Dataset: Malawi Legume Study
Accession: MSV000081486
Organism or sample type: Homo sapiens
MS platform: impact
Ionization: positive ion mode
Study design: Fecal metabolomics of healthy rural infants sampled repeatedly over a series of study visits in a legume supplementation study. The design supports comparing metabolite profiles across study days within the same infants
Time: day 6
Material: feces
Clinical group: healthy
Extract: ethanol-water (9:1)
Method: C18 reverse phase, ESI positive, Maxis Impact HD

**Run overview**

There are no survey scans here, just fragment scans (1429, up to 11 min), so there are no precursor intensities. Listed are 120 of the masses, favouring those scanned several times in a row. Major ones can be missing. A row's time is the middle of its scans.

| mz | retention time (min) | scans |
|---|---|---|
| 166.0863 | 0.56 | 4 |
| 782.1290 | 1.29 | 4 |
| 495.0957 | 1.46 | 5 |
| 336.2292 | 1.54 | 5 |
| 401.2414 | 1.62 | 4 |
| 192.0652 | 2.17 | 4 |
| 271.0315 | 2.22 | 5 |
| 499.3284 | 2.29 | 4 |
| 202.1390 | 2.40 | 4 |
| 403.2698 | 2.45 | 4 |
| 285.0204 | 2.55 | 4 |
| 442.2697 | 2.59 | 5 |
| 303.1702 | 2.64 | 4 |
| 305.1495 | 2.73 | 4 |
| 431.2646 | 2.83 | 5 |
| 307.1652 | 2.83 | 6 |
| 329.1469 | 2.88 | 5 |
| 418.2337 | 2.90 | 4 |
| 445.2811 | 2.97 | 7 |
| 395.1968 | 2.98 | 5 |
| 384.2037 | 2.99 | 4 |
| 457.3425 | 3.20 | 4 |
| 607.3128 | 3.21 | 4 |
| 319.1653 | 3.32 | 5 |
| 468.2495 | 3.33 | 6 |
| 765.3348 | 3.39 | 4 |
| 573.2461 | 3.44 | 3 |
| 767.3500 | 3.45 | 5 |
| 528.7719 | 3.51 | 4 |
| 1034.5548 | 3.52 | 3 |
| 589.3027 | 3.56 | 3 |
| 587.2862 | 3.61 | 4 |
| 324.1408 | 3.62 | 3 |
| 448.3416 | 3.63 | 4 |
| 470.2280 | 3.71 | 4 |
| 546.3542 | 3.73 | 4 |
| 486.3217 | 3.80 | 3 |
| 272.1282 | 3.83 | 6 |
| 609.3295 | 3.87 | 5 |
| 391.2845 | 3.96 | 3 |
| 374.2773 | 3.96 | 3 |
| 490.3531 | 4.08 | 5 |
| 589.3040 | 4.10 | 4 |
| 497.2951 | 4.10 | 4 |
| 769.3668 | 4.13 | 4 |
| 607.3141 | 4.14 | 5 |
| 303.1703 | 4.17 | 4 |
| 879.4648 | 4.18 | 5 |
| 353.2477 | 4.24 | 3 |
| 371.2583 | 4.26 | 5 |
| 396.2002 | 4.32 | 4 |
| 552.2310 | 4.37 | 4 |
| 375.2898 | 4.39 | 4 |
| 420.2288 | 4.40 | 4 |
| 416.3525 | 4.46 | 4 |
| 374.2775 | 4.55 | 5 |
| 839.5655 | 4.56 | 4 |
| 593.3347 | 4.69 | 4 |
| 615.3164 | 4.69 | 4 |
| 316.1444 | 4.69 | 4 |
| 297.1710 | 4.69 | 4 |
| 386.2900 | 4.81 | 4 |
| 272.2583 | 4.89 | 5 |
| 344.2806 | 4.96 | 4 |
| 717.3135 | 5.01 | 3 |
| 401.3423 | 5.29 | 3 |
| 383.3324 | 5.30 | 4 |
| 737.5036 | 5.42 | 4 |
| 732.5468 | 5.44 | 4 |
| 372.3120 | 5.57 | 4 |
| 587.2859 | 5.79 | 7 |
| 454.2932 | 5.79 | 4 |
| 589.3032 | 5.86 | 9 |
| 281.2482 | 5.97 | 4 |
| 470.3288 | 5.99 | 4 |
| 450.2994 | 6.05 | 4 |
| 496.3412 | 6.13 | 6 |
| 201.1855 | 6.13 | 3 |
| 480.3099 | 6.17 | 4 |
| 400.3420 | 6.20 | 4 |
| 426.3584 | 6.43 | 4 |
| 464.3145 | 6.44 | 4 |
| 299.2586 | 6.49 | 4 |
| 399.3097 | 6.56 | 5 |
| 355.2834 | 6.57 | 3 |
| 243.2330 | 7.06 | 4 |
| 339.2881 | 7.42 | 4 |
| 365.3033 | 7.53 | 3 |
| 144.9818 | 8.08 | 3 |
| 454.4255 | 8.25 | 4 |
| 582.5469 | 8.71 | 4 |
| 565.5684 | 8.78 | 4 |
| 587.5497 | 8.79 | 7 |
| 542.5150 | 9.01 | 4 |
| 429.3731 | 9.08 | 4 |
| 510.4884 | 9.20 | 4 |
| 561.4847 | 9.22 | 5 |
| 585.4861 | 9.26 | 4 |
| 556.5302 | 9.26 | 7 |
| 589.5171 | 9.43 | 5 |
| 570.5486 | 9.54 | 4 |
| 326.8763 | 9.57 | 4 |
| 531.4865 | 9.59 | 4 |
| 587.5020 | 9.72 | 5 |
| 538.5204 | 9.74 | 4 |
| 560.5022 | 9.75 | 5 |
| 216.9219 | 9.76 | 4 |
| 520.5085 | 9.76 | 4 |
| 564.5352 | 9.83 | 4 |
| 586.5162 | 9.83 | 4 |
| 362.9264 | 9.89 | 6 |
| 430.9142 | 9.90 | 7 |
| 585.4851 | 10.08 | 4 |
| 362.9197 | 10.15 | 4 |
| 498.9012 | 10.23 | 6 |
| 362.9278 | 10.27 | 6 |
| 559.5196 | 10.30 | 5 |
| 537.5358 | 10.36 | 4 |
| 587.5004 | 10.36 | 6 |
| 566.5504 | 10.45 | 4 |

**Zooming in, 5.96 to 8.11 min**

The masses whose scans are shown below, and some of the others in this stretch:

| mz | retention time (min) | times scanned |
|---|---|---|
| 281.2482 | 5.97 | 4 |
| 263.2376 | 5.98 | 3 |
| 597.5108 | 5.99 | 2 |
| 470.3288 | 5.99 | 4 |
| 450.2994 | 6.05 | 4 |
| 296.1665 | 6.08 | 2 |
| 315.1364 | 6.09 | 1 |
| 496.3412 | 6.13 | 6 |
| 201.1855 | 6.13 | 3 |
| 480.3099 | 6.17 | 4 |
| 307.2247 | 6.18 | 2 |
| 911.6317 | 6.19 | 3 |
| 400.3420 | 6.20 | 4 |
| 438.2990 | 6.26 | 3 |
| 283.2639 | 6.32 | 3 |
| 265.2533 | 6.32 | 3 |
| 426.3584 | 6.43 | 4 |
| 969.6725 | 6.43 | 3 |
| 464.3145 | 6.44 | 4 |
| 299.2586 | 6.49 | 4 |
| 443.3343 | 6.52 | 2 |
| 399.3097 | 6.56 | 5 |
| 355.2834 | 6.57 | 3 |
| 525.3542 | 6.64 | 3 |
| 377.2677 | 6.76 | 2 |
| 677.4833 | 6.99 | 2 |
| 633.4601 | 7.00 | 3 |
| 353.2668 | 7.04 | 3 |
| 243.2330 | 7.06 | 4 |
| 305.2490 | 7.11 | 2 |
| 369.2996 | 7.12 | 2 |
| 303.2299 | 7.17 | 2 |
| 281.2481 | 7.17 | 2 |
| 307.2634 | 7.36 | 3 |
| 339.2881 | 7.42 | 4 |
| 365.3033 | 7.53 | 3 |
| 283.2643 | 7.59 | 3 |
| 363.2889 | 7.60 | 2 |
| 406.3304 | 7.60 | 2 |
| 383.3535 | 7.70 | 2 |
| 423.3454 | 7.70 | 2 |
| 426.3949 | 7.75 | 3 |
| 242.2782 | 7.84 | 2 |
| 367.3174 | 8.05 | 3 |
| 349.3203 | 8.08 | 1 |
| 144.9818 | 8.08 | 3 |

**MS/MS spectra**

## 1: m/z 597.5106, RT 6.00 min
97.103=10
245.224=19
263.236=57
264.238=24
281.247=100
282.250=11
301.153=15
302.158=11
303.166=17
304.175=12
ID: The ion is C36H69O6+. This scan alone may not settle the call.
Assigned peaks:
- 281.247: C18H33O2+
- 263.236: C18H31O+

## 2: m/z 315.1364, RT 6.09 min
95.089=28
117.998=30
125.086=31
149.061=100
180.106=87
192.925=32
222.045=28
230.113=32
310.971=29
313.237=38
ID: Formula: undetermined. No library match.

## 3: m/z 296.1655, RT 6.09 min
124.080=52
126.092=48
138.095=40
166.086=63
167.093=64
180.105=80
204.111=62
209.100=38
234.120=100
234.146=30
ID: Fragments with one fitting formula: 126.092 C7H12NO+. Formula: undetermined. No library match.

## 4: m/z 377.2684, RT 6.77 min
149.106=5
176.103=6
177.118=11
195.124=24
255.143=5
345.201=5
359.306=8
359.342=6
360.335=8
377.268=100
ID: Best ion formula, uncertain: C23H37O4+. This scan alone may not settle the call.

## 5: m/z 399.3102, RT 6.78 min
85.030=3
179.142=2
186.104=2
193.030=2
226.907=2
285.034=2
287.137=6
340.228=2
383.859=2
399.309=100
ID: Best ion formula, uncertain: C21H44NaO5+. Another ion of the same compound would help confirm this.

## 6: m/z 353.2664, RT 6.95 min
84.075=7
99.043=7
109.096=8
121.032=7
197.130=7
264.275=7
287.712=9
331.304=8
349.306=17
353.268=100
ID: The ion is C19H38NaO4+. Another ion of the same compound would help confirm this.

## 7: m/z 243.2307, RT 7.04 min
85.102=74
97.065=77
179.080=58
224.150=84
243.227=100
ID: Best ion formula, uncertain: C15H31O2+. This scan alone may not settle the call.
Assigned peaks:
- 97.065: C6H9O+
- 85.102: C6H13+ loss of C9H18O2
Ranked candidates for C15H30O2 [M+H]+:
- Tridecyl acetate, CCCCCCCCCCCCCOC(C)=O, p=0.12
- tridecan-7-yl acetate, CCCCCCC(CCCCCC)OC(C)=O, p=0.03
- none of these, p=0.85

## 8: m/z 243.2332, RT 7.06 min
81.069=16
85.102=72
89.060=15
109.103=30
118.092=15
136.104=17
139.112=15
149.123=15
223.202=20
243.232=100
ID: The ion is C15H31O2+. This scan alone may not settle the call.

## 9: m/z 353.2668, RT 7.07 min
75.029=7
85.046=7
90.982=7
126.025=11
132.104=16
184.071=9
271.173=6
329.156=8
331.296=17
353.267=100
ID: Formula: undetermined. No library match.

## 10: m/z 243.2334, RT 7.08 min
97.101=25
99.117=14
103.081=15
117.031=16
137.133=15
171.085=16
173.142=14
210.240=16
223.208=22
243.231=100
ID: The ion is C15H31O2+. This scan alone may not settle the call.

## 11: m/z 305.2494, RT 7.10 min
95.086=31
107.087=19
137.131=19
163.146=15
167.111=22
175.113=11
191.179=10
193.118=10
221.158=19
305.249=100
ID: The ion is C20H33O2+.

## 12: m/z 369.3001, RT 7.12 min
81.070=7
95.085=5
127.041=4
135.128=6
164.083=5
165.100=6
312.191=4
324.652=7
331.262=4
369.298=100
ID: Best ion formula, uncertain: C22H41O4+.

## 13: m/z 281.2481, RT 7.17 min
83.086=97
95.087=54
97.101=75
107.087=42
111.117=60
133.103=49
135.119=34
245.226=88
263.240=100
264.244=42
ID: The ion is C18H33O2+. This scan alone may not settle the call.

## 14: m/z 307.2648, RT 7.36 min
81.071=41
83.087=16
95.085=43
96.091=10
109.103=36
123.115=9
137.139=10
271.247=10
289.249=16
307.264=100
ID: The ion is C20H35O2+.

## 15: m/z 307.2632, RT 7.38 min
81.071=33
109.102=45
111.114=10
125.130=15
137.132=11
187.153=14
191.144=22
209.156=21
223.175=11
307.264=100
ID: The ion is C20H35O2+.

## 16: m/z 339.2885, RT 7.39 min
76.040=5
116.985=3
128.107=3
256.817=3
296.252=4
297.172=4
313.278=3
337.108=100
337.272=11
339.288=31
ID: Best ion formula, uncertain: C21H39O3+. This scan alone may not settle the call. Some main peaks are unassigned, so the spectrum may be mixed.

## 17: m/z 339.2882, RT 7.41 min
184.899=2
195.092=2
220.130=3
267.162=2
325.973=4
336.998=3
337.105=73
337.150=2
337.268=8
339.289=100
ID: Best ion formula, uncertain: C21H39O3+. This scan alone may not settle the call.

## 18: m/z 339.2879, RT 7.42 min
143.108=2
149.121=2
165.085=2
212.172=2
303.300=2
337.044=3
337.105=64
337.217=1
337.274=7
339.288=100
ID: Best ion formula, uncertain: C21H39O3+. This scan alone may not settle the call.

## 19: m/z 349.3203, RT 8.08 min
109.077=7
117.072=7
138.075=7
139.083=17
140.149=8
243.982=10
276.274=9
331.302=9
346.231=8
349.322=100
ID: Best ion formula, uncertain: C22H41N2O+. This scan alone may not settle the call.

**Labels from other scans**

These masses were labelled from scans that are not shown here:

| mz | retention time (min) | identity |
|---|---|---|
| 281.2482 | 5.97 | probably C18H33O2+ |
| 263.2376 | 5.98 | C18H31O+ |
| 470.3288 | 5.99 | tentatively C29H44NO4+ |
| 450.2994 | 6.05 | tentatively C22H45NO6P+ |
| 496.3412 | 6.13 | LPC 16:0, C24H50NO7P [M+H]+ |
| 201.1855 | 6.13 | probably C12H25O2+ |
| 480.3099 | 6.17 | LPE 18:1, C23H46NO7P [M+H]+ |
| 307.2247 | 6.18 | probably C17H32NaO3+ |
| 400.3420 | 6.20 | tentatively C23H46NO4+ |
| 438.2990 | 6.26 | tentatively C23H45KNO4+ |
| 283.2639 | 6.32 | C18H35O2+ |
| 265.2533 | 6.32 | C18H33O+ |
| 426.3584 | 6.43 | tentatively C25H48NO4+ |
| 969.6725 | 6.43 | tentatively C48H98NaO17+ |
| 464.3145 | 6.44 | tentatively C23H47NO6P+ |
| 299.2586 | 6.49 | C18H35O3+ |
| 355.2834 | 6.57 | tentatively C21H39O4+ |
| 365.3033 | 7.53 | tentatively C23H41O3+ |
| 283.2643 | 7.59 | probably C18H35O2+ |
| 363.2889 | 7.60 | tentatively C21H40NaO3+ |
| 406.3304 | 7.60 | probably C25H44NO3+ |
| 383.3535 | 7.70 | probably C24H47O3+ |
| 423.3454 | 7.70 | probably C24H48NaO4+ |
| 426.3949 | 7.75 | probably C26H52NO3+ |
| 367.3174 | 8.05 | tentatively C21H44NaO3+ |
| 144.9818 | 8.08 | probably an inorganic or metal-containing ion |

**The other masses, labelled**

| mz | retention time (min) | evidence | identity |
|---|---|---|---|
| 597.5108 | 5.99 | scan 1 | probably C36H69O6+ |
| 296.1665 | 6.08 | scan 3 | not assigned |
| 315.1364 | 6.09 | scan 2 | not assigned |
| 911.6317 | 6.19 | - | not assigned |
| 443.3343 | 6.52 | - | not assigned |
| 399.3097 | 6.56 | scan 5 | tentatively C21H44NaO5+ |
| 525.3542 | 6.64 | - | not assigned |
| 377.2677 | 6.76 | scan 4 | tentatively C23H37O4+ |
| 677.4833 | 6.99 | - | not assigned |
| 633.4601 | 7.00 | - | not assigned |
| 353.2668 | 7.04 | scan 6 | probably C19H38NaO4+ |
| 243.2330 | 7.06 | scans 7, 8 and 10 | tentatively C15H31O2+ |
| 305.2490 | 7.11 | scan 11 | probably C20H33O2+ |
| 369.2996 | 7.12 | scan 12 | tentatively C22H41O4+ |
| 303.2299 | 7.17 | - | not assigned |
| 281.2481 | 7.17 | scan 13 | probably C18H33O2+ |
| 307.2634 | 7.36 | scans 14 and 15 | probably C20H35O2+ |
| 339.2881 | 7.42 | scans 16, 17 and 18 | tentatively C21H39O3+ (the spectrum may be mixed) |
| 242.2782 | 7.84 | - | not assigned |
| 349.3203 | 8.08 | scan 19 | tentatively C22H41N2O+ |